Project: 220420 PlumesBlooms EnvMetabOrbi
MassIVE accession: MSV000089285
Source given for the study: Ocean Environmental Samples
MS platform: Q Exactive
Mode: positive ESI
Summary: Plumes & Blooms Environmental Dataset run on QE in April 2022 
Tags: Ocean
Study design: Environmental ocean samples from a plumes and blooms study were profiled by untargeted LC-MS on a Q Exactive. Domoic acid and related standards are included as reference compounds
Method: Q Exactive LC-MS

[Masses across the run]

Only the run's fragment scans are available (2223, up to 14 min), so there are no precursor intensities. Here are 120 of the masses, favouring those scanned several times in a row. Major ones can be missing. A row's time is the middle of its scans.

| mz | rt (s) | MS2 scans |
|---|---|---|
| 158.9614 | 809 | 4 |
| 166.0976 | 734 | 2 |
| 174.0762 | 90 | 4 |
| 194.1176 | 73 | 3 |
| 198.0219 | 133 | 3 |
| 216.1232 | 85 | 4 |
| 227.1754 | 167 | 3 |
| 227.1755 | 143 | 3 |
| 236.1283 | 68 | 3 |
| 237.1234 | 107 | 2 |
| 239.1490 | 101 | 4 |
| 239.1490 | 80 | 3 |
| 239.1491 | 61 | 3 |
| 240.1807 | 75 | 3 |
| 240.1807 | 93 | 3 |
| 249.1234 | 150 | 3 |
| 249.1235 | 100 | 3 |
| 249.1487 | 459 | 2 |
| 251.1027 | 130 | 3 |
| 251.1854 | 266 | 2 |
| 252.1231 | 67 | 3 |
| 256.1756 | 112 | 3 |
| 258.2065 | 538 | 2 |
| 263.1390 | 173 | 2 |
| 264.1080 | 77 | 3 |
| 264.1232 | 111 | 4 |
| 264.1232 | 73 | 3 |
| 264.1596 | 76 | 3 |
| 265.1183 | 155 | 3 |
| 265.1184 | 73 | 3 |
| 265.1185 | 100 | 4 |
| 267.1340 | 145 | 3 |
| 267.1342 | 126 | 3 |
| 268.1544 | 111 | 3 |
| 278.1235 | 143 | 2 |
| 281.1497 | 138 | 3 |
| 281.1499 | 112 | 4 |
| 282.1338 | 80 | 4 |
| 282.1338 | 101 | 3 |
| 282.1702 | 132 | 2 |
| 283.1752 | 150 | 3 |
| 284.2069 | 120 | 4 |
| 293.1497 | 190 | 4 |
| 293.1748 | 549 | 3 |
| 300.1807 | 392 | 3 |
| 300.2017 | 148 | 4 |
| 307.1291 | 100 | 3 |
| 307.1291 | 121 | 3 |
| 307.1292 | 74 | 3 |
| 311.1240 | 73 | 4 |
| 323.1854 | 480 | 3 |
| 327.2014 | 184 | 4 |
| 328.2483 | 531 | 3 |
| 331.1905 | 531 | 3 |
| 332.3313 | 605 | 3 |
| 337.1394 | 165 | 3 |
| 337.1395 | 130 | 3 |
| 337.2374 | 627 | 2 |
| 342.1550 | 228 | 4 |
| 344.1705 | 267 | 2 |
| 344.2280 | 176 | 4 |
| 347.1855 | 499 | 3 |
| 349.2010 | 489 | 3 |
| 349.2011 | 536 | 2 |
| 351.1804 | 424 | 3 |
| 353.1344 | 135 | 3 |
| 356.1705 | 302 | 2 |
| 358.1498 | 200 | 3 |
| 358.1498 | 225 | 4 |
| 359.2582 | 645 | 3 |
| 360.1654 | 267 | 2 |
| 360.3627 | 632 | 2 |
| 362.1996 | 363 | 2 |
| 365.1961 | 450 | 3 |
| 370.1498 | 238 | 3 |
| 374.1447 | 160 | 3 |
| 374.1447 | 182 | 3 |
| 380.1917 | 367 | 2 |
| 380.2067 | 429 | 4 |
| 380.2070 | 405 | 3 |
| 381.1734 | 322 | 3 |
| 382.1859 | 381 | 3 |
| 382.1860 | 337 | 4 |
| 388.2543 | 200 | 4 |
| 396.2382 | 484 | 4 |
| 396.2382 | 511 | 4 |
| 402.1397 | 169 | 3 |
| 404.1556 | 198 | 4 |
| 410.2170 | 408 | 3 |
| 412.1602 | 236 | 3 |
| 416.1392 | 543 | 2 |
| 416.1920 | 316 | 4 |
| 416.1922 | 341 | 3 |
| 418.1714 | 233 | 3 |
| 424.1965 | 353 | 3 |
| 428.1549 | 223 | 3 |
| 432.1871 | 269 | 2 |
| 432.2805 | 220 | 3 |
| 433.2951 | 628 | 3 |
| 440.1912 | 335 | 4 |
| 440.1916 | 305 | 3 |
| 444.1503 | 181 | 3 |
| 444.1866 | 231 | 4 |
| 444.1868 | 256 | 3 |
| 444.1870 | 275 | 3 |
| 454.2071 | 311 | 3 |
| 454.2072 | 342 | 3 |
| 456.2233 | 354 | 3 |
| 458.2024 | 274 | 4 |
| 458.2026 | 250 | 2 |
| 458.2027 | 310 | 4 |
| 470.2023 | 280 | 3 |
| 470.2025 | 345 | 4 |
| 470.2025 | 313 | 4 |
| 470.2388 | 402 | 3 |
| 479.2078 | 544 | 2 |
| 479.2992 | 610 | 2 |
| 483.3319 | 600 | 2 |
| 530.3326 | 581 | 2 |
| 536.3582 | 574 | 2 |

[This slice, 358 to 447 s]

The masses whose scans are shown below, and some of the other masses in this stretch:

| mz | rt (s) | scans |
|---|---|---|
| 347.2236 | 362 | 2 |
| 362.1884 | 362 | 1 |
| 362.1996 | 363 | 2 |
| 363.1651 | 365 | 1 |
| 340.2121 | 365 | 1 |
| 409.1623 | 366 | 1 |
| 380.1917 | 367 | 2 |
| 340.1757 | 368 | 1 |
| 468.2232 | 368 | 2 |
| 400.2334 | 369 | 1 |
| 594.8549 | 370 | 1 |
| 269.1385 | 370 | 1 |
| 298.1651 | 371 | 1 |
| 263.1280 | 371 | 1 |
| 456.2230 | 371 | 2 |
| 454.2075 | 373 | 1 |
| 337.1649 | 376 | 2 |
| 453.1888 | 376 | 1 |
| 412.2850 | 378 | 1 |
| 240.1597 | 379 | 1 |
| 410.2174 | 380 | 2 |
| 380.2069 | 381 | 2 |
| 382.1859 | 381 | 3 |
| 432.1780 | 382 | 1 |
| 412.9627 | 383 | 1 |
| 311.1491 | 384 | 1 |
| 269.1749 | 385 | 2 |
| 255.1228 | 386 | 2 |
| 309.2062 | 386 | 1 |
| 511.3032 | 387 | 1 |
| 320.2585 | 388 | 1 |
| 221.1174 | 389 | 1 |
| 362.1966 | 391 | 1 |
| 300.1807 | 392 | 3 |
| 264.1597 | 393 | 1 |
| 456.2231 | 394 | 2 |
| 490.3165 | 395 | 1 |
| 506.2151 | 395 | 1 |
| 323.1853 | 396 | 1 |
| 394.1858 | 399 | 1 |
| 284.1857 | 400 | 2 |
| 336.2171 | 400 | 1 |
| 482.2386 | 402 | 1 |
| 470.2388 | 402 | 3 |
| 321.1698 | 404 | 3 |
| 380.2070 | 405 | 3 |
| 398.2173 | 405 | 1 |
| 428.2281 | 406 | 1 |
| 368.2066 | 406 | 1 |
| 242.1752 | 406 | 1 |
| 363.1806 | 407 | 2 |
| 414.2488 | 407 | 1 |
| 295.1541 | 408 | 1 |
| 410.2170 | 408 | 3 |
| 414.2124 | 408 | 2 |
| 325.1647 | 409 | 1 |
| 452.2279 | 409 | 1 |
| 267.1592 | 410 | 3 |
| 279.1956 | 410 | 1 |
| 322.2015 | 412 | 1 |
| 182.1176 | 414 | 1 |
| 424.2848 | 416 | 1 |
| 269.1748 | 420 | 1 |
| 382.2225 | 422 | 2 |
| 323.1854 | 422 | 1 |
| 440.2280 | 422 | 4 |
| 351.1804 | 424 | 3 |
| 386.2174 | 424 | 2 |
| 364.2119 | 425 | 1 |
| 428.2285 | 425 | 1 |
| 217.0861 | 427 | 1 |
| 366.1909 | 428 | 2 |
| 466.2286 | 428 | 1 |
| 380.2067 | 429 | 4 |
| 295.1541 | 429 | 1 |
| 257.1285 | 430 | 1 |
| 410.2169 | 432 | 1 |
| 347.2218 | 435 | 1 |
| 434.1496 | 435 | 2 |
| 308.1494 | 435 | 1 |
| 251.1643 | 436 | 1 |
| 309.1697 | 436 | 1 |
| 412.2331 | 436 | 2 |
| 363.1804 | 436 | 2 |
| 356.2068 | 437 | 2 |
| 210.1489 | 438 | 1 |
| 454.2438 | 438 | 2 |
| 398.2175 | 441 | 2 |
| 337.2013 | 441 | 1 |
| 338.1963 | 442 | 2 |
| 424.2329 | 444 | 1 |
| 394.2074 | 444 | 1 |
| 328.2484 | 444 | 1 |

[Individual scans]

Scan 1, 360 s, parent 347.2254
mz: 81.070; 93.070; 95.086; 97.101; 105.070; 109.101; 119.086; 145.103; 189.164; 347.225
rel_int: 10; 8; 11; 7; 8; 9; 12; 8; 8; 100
Small ions: 119.086 C9H11+, 109.101 C8H13+, 105.070 C8H9+, 97.101 C7H13+, 95.086 C7H11+, 93.070 C7H9+, 81.070 C6H9+. Formula candidates: C18H35O4S+ 0.14.

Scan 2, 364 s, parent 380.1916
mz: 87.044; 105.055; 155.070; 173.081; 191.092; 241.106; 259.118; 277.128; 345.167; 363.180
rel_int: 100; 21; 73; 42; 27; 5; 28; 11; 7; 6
[M+NH4]+ of C16H26O9, probably CC(O)CC(=O)OC(C)CC(=O)OC(C)CC(=O)OC(C)CC(=O)O. Class: Carboxylic acids and derivatives.
Structure candidates for C16H26O9 [M+NH4]+, most likely first:
CC(O)CC(=O)OC(C)CC(=O)OC(C)CC(=O)OC(C)CC(=O)O, p=0.71
other, p=0.29
Peak assignments:
87.044 C4H7O2+
105.055 C4H9O3+
155.070 C8H11O3+
173.081 C8H13O4+
191.092 C8H15O5+
259.118 C12H19O6+
277.128 C12H21O7+

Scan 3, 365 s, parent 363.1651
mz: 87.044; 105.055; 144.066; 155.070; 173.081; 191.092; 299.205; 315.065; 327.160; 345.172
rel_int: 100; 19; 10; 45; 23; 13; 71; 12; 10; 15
Elutes with scan 2, and together they fit one molecule, C16H26O9, as [M+NH4]+ there and [M+H]+ here. That would make the ion C16H27O9+.
Structure candidates, most likely first:
CC(O)CC(=O)OC(C)CC(=O)OC(C)CC(=O)OC(C)CC(=O)O as [M+H]+, p=0.26
CC(O)CC(=O)OCC(OC(=O)CC(C)O)C(CO)OC(=O)CC(C)O as [M+H-H2O]+, p=0.04
CC(O)CC(=O)OCC(O)C(COC(=O)CC(C)O)OC(=O)CC(C)O as [M+H-H2O]+, p=0.04
other, p=0.66
Peak assignments:
87.044 C4H7O2+
105.055 C4H9O3+
155.070 C8H11O3+
173.081 C8H13O4+
191.092 C8H15O5+

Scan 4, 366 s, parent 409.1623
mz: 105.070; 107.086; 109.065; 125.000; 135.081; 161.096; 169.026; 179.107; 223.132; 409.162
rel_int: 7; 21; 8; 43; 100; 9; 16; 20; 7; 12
[M+H]+ of C17H29O9P; a weak lead is Cc1ccc(OCCOCCOCCOCCOCCOP(=O)(O)O)cc1 or something close to it. Class: Phenol ethers.
Structure candidates for C17H29O9P [M+H]+, most likely first:
Cc1ccc(OCCOCCOCCOCCOCCOP(=O)(O)O)cc1, p=0.16
other, p=0.84
Peak assignments:
105.070 C8H9+
107.086 C8H11+
109.065 C7H9O+
125.000 C2H6O4P+
161.096 C11H13O+
169.026 C4H10O5P+
179.107 C11H15O2+
409.162 C17H30O9P+ precursor

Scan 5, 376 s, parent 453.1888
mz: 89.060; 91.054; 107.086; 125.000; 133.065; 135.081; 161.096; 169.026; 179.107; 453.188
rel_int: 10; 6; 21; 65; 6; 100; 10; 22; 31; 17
Small ions: 107.086 C8H11+, 91.054 C7H7+, 89.060 C4H9O2+. Formula candidates: C19H34O10P+ 0.42; C24H30NaO7+ 0.12.

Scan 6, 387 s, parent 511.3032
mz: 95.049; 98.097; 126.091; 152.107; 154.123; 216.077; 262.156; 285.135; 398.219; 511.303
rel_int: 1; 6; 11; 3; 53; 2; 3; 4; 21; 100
Small ions: 154.123 C9H16NO+, 126.091 C7H12NO+, 98.097 C6H12N+.

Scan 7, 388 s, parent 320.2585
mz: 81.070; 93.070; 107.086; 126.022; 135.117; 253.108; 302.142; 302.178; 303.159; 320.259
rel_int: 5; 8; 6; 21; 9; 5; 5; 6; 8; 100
Tentative composition C20H34NO2+.
Peak assignments:
81.070 C6H9+
93.070 C7H9+
107.086 C8H11+
135.117 C10H15+
320.259 C20H34NO2+ precursor

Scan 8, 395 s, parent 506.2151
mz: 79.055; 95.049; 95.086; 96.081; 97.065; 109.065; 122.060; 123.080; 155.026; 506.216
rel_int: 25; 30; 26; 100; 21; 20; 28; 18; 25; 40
Formula candidates: C22H37NO10P+ 0.88. Under C22H37NO10P+: fragments: 123.080 C8H11O+, 122.060 C7H8NO+, 109.065 C7H9O+, 97.065 C6H9O+, 96.081 C6H10N+, 95.086 C7H11+, 95.049 C6H7O+, 79.055 C6H7+.

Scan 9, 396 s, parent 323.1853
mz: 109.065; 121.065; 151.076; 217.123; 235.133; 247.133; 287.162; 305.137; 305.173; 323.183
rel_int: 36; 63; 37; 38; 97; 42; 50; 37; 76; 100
Small ions: 151.076 C9H11O2+, 121.065 C8H9O+, 109.065 C7H9O+.

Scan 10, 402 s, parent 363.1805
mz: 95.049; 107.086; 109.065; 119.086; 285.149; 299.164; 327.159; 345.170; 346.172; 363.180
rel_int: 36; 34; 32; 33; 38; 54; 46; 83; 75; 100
Ion C20H27O6+, likely [M+H]+ of C20H26O6; structure open.
Peak assignments:
95.049 C6H7O+
107.086 C8H11+
109.065 C7H9O+
119.086 C9H11+
285.149 C18H21O3+ loss of C2H6O3
299.164 C19H23O3+ loss of CH2O2 + H2O
327.159 C20H23O4+ loss of 2 H2O
345.170 C20H25O5+ loss of H2O
363.180 C20H27O6+ precursor

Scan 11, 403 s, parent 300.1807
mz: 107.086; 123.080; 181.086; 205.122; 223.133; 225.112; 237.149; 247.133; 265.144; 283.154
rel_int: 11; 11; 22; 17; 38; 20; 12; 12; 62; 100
Ion C15H26NO5+, likely [M+NH4]+ of C15H22O5; structure open.
Peak assignments:
107.086 C8H11+
123.080 C8H11O+
181.086 C10H13O3+
205.122 C13H17O2+
223.133 C13H19O3+ loss of C2H7NO2
225.112 C12H17O4+ loss of C3H9NO
237.149 C14H21O3+ loss of CH5NO2
247.133 C15H19O3+ loss of 2 H2O + NH3
265.144 C15H21O4+ loss of H2O + NH3
283.154 C15H23O5+ loss of NH3

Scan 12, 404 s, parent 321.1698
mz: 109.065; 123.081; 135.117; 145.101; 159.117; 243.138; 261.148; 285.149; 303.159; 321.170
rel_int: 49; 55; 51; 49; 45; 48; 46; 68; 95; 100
The ion is C18H25O5+.
Peak assignments:
109.065 C7H9O+
123.081 C8H11O+
135.117 C10H15+
243.138 C16H19O2+ loss of C2H6O3
261.148 C16H21O3+ loss of C2H4O2
285.149 C18H21O3+ loss of 2 H2O
303.159 C18H23O4+ loss of H2O
321.170 C18H25O5+ precursor

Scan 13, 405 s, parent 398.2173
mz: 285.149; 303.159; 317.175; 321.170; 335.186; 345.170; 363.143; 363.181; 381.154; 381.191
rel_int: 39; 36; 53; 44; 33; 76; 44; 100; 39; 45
Ion C20H32NO7+, likely [M+NH4]+ of C20H28O7; structure open.
Peak assignments:
285.149 C18H21O3+
303.159 C18H23O4+
317.175 C19H25O4+
321.170 C18H25O5+ loss of C2H7NO2
335.186 C19H27O5+ loss of CH5NO2
345.170 C20H25O5+ loss of 2 H2O + NH3
363.181 C20H27O6+ loss of H2O + NH3
381.191 C20H29O7+ loss of NH3

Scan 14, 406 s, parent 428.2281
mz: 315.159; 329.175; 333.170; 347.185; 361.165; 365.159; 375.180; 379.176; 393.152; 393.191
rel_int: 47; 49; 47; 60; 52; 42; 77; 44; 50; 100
Ion C21H34NO8+, likely [M+NH4]+ of C21H30O8; structure open.
Peak assignments:
315.159 C19H23O4+
329.175 C20H25O4+
333.170 C19H25O5+
347.185 C20H27O5+
361.165 C20H25O6+
365.159 C19H25O7+
375.180 C21H27O6+ loss of 2 H2O + NH3
379.176 C20H27O7+
393.191 C21H29O7+ loss of H2O + NH3

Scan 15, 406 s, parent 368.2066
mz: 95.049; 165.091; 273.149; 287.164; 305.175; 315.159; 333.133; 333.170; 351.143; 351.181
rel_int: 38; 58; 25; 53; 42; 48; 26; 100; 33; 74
Ion C19H30NO6+, likely [M+NH4]+ of C19H26O6; structure open.
Peak assignments:
95.049 C6H7O+
165.091 C10H13O2+
273.149 C17H21O3+
287.164 C18H23O3+
305.175 C18H25O4+ loss of CH5NO2
315.159 C19H23O4+ loss of 2 H2O + NH3
333.170 C19H25O5+ loss of H2O + NH3
351.181 C19H27O6+ loss of NH3

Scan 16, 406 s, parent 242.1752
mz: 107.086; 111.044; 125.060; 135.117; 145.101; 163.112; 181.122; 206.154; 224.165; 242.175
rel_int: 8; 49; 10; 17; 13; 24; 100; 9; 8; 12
The ion is C13H24NO3+.
Peak assignments:
107.086 C8H11+
111.044 C6H7O2+
125.060 C7H9O2+
135.117 C10H15+
163.112 C11H15O+
181.122 C11H17O2+ loss of C2H7NO
206.154 C13H20NO+ loss of 2 H2O
224.165 C13H22NO2+ loss of H2O
242.175 C13H24NO3+ precursor

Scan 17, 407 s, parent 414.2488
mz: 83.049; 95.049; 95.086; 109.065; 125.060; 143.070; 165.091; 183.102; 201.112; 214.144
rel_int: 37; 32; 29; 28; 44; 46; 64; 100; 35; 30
The ion is C21H36NO7+.
Peak assignments:
83.049 C5H7O+
95.049 C6H7O+
95.086 C7H11+
109.065 C7H9O+
125.060 C7H9O2+
143.070 C7H11O3+
165.091 C10H13O2+
183.102 C10H15O3+
201.112 C10H17O4+
214.144 C11H20NO3+

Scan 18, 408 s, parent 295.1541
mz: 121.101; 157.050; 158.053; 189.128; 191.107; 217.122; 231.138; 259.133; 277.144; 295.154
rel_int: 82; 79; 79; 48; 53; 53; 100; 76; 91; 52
Ion C16H23O5+, likely [M+H]+ of C16H22O5; structure open.
Peak assignments:
157.050 C7H9O4+
189.128 C13H17O+
191.107 C12H15O2+
217.122 C14H17O2+ loss of C2H6O3
231.138 C15H19O2+ loss of CH2O2 + H2O
259.133 C16H19O3+ loss of 2 H2O
277.144 C16H21O4+ loss of H2O
295.154 C16H23O5+ precursor

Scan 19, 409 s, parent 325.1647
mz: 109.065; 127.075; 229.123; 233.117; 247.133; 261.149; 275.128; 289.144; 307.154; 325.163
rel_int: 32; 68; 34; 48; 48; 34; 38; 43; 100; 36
The ion is C17H25O6+.
Peak assignments:
109.065 C7H9O+
127.075 C7H11O2+
229.123 C15H17O2+
233.117 C14H17O3+ loss of C3H8O3
247.133 C15H19O3+ loss of C2H6O3
261.149 C16H21O3+ loss of CH2O2 + H2O
275.128 C16H19O4+
289.144 C17H21O4+ loss of 2 H2O
307.154 C17H23O5+ loss of H2O
325.163 C17H25O6+ precursor

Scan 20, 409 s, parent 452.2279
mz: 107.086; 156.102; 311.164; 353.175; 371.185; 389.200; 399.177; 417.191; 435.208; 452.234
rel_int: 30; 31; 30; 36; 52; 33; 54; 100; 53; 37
The ion is C23H34NO8+.
Peak assignments:
107.086 C8H11+
156.102 C8H14NO2+
311.164 C20H23O3+
353.175 C22H25O4+
371.185 C22H27O5+
417.191 C23H29O7+ loss of H2O + NH3
452.234 C23H34NO8+ precursor

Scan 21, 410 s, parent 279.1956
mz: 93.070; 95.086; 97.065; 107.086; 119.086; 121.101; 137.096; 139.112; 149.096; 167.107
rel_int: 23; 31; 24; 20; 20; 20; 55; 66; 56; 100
The ion is C17H27O3+.
Peak assignments:
93.070 C7H9+
95.086 C7H11+
97.065 C6H9O+
107.086 C8H11+
119.086 C9H11+
137.096 C9H13O+
139.112 C9H15O+
149.096 C10H13O+
167.107 C10H15O2+

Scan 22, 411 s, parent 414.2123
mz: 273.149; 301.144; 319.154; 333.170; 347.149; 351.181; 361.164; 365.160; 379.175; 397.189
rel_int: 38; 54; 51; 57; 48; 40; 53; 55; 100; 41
Ion C20H32NO8+, likely [M+NH4]+ of C20H28O8; structure open.
Peak assignments:
273.149 C17H21O3+
301.144 C18H21O4+
319.154 C18H23O5+
333.170 C19H25O5+
347.149 C19H23O6+
351.181 C19H27O6+ loss of CH5NO2
361.164 C20H25O6+ loss of 2 H2O + NH3
365.160 C19H25O7+
379.175 C20H27O7+ loss of H2O + NH3

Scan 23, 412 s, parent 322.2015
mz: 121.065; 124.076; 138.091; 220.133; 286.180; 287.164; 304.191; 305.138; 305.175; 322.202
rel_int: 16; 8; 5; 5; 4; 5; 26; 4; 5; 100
The ion is C18H28NO4+.
Peak assignments:
121.065 C8H9O+
124.076 C7H10NO+
138.091 C8H12NO+
220.133 C13H18NO2+
286.180 C18H24NO2+ loss of 2 H2O
287.164 C18H23O3+ loss of H2O + NH3
304.191 C18H26NO3+ loss of H2O
305.175 C18H25O4+ loss of NH3
322.202 C18H28NO4+ precursor

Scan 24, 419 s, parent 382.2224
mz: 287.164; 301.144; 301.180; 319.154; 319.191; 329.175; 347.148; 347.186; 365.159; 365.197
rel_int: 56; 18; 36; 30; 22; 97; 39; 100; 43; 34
Ion C20H32NO6+, likely [M+NH4]+ of C20H28O6; structure open.
Peak assignments:
287.164 C18H23O3+
301.144 C18H21O4+
301.180 C19H25O3+
319.154 C18H23O5+
319.191 C19H27O4+ loss of CH5NO2
329.175 C20H25O4+ loss of 2 H2O + NH3
347.186 C20H27O5+ loss of H2O + NH3
365.197 C20H29O6+ loss of NH3

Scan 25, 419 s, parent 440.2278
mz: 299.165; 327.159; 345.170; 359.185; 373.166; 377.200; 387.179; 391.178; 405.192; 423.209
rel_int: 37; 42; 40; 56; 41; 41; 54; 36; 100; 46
Ion C22H34NO8+, likely [M+NH4]+ of C22H30O8; structure open.
Peak assignments:
299.165 C19H23O3+
327.159 C20H23O4+
345.170 C20H25O5+
359.185 C21H27O5+
373.166 C21H25O6+
387.179 C22H27O6+ loss of 2 H2O + NH3
405.192 C22H29O7+ loss of H2O + NH3

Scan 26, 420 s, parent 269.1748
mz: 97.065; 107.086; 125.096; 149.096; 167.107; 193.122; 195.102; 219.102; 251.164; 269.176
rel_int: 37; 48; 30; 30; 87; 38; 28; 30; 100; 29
The ion is C15H25O4+.
Peak assignments:
97.065 C6H9O+
107.086 C8H11+
125.096 C8H13O+
149.096 C10H13O+
167.107 C10H15O2+
193.122 C12H17O2+ loss of C3H8O2
195.102 C11H15O3+ loss of C4H10O
251.164 C15H23O3+ loss of H2O
269.176 C15H25O4+ precursor

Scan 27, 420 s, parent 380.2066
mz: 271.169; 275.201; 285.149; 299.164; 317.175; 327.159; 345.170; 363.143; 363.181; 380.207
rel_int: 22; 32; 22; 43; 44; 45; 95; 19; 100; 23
The ion is C20H30NO6+.
Peak assignments:
271.169 C18H23O2+
275.201 C18H27O2+
285.149 C18H21O3+
299.164 C19H23O3+
317.175 C19H25O4+ loss of CH5NO2
327.159 C20H23O4+ loss of 2 H2O + NH3
345.170 C20H25O5+ loss of H2O + NH3
363.181 C20H27O6+ loss of NH3
380.207 C20H30NO6+ precursor

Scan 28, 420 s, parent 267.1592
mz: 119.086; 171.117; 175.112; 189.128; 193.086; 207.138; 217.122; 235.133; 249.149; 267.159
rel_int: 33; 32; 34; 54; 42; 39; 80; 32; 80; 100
The ion is C15H23O4+.
Peak assignments:
119.086 C9H11+
171.117 C13H15+
175.112 C12H15O+ loss of C3H8O3
189.128 C13H17O+ loss of C2H6O3
193.086 C11H13O3+ loss of C4H10O
207.138 C13H19O2+ loss of C2H4O2
217.122 C14H17O2+
235.133 C14H19O3+ loss of CH4O
249.149 C15H21O3+ loss of H2O
267.159 C15H23O4+ precursor

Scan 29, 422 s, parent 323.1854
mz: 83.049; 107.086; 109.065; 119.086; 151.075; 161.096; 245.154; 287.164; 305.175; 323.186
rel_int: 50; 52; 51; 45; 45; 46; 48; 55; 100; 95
Ion C18H27O5+, likely [M+H]+ of C18H26O5; structure open.
Peak assignments:
83.049 C5H7O+
107.086 C8H11+
109.065 C7H9O+
119.086 C9H11+
151.075 C9H11O2+
161.096 C11H13O+
245.154 C16H21O2+ loss of C2H6O3
287.164 C18H23O3+ loss of 2 H2O
305.175 C18H25O4+ loss of H2O
323.186 C18H27O5+ precursor

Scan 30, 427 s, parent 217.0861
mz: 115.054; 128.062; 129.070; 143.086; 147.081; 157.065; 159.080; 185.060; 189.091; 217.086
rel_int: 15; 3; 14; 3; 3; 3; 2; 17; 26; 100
The ion is C13H13O3+.
Peak assignments:
115.054 C9H7+
129.070 C10H9+ loss of C3H4O3
143.086 C11H11+ loss of C2H2O3
147.081 C10H11O+ loss of C3H2O2
157.065 C11H9O+ loss of C2H4O2
159.080 C11H11O+ loss of C2H2O2
185.060 C12H9O2+ loss of CH4O
189.091 C12H13O2+ loss of CO
217.086 C13H13O3+ precursor

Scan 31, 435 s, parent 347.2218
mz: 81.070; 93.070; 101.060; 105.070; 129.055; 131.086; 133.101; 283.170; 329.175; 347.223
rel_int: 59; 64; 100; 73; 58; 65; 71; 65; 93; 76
The ion is C21H31O4+.
Peak assignments:
81.070 C6H9+
93.070 C7H9+
101.060 C5H9O2+
105.070 C8H9+
129.055 C6H9O3+
131.086 C10H11+
283.170 C19H23O2+
347.223 C21H31O4+ precursor

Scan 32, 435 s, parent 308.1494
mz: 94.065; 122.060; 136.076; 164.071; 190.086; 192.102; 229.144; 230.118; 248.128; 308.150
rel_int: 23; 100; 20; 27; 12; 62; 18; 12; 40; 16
The ion is C16H22NO5+.
Peak assignments:
94.065 C6H8N+
122.060 C7H8NO+
136.076 C8H10NO+
164.071 C9H10NO2+
190.086 C11H12NO2+
192.102 C11H14NO2+
230.118 C14H16NO2+ loss of C2H6O3
248.128 C14H18NO3+ loss of C2H4O2
308.150 C16H22NO5+ precursor

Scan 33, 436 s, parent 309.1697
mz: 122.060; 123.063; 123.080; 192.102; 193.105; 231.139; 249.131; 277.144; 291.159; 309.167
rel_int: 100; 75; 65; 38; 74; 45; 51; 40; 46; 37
Tentative composition C17H25O5+.
Peak assignments:
123.080 C8H11O+
277.144 C16H21O4+ loss of CH4O
291.159 C17H23O4+ loss of H2O
309.167 C17H25O5+ precursor

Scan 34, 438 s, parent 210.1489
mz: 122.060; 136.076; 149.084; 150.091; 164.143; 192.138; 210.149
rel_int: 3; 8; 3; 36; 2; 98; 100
Ion C12H20NO2+, likely [M+H]+ of C12H19NO2; structure open.
Peak assignments:
136.076 C8H10NO+ loss of C4H10O
150.091 C9H12NO+ loss of C3H8O
192.138 C12H18NO+ loss of H2O
210.149 C12H20NO2+ precursor

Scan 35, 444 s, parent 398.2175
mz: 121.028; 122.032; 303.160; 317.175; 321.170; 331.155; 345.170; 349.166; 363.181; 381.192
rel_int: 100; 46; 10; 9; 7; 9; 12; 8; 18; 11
Ion C20H32NO7+, likely [M+NH4]+ of C20H28O7; structure open.
Peak assignments:
121.028 C7H5O2+
303.160 C18H23O4+
317.175 C19H25O4+
321.170 C18H25O5+ loss of C2H7NO2
331.155 C19H23O5+
345.170 C20H25O5+ loss of 2 H2O + NH3
349.166 C19H25O6+
363.181 C20H27O6+ loss of H2O + NH3
381.192 C20H29O7+ loss of NH3

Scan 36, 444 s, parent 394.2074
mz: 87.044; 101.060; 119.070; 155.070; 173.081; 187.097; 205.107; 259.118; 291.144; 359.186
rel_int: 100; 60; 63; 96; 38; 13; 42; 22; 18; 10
Ion C17H32NO9+, likely [M+NH4]+ of C17H28O9; structure open. Class: Carboxylic acids and derivatives.
Peak assignments:
87.044 C4H7O2+
101.060 C5H9O2+
119.070 C5H11O3+
155.070 C8H11O3+
173.081 C8H13O4+
187.097 C9H15O4+
205.107 C9H17O5+
259.118 C12H19O6+
291.144 C13H23O7+

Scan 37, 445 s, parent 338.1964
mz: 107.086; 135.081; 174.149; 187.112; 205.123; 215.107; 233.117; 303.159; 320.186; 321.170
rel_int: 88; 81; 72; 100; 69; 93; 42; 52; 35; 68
The ion is C18H28NO5+.
Peak assignments:
107.086 C8H11+
174.149 C9H20NO2+
187.112 C13H15O+
205.123 C13H17O2+
233.117 C14H17O3+
303.159 C18H23O4+ loss of H2O + NH3
320.186 C18H26NO4+ loss of H2O
321.170 C18H25O5+ loss of NH3

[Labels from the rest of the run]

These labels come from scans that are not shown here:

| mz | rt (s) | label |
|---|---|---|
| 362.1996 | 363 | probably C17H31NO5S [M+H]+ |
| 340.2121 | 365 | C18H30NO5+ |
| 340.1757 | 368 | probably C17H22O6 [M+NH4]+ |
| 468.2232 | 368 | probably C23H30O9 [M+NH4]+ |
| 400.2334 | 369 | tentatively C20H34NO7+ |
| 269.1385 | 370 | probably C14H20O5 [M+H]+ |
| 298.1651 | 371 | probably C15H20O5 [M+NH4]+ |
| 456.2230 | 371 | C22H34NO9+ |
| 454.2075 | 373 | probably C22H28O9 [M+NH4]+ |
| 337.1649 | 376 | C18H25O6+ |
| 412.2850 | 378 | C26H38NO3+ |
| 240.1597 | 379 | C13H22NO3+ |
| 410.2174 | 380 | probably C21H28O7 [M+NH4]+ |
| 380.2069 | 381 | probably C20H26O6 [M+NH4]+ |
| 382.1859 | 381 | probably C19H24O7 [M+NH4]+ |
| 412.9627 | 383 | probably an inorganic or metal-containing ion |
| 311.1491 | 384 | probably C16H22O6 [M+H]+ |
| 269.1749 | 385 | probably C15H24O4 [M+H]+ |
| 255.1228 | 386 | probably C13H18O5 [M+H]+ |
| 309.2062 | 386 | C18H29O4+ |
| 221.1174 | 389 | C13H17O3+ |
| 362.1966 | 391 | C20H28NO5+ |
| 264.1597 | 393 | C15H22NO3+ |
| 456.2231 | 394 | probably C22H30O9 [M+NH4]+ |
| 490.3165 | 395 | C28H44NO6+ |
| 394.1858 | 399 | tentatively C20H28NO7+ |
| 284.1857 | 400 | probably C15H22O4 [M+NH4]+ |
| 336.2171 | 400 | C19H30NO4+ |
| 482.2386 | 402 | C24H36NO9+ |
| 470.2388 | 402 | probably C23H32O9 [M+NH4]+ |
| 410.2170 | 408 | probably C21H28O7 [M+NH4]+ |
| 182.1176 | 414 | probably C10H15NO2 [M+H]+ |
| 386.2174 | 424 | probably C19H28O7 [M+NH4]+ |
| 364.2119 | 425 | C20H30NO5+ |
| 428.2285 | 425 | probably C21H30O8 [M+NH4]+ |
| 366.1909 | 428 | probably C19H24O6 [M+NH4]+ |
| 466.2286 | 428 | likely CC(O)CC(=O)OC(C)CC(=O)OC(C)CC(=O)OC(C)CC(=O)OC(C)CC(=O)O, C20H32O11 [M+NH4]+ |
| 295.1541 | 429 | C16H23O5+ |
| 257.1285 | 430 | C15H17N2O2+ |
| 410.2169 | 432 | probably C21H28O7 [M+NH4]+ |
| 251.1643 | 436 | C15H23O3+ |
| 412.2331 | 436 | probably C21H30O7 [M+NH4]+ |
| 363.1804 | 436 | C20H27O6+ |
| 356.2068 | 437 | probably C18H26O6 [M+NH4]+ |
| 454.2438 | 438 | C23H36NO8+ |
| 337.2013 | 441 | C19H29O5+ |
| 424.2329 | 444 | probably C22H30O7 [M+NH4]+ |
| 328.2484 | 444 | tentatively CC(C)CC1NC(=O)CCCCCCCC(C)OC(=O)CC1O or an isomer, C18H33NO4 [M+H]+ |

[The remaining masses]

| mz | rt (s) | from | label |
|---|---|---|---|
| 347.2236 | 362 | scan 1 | unknown |
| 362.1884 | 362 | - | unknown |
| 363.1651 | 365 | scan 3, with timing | probably [M+H]+ of the molecule that gives 380.1917 (C16H26O9) |
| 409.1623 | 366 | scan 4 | tentatively Cc1ccc(OCCOCCOCCOCCOCCOP(=O)(O)O)cc1 or an isomer, C17H29O9P [M+H]+, usually a lab contaminant |
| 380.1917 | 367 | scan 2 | likely CC(O)CC(=O)OC(C)CC(=O)OC(C)CC(=O)OC(C)CC(=O)O, C16H26O9 [M+NH4]+ |
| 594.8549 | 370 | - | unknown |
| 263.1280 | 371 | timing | probably [M+H-H2O]+ of the molecule that gives 298.1651 (C15H20O5) |
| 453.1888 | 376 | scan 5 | unknown |
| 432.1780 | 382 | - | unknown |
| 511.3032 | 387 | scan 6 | unknown |
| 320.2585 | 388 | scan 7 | tentatively C20H34NO2+ |
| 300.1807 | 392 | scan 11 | probably C15H22O5 [M+NH4]+ |
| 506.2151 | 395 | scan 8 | unknown |
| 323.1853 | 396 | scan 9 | unknown |
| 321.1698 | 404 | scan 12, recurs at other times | C18H25O5+ (perhaps background, or a peak's tail) |
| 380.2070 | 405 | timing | probably [M+NH4]+ of the molecule that gives 363.1806 (C20H26O6) |
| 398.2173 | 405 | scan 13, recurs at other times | probably C20H28O7 [M+NH4]+ (perhaps background, or a peak's tail) |
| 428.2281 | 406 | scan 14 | probably C21H30O8 [M+NH4]+ |
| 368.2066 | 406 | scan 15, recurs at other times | probably C19H26O6 [M+NH4]+ (perhaps background, or a peak's tail) |
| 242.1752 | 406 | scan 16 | C13H24NO3+ |
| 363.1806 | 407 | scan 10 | probably C20H26O6 [M+H]+ |
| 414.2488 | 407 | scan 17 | C21H36NO7+ |
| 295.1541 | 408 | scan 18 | probably C16H22O5 [M+H]+ |
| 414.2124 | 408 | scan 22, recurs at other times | probably C20H28O8 [M+NH4]+ (perhaps background, or a peak's tail) |
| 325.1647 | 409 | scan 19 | C17H25O6+ |
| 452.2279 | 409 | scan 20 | C23H34NO8+ |
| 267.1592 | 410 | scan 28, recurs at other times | C15H23O4+ (perhaps background, or a peak's tail) |
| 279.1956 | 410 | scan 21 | C17H27O3+ |
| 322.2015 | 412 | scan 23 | C18H28NO4+ |
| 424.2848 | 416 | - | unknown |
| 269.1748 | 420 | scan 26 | C15H25O4+ |
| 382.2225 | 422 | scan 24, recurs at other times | probably C20H28O6 [M+NH4]+ (perhaps background, or a peak's tail) |
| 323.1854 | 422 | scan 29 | probably C18H26O5 [M+H]+ |
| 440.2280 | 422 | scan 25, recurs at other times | probably C22H30O8 [M+NH4]+ (perhaps background, or a peak's tail) |
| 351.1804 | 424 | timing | probably [M+H-H2O]+ of the molecule that gives 386.2174 (C19H28O7) |
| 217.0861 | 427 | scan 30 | C13H13O3+ |
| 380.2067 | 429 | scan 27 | C20H30NO6+ |
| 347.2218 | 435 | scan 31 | C21H31O4+ |
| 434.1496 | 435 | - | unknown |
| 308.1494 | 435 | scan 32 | C16H22NO5+ |
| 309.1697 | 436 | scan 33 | tentatively C17H25O5+ |
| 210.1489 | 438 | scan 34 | probably C12H19NO2 [M+H]+ |
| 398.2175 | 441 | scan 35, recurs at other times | probably C20H28O7 [M+NH4]+ (perhaps background, or a peak's tail) |
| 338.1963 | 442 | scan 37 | C18H28NO5+ |
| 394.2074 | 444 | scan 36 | probably C17H28O9 [M+NH4]+ |

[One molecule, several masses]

- At 367 s, 2 masses probably come from one molecule, likely CC(O)CC(=O)OC(C)CC(=O)OC(C)CC(=O)OC(C)CC(=O)O (C16H26O9): 380.1917 [M+NH4]+ and 363.1651 [M+H]+.
- At 371 s, 2 masses probably come from one molecule, C15H20O5: 298.1651 [M+NH4]+ and 263.1280 [M+H-H2O]+.
- At 407 s, 2 masses probably come from one molecule, C20H26O6: 363.1806 [M+H]+ and 380.2070 [M+NH4]+.
- At 424 s, 2 masses probably come from one molecule, C19H28O7: 386.2174 [M+NH4]+ and 351.1804 [M+H-H2O]+.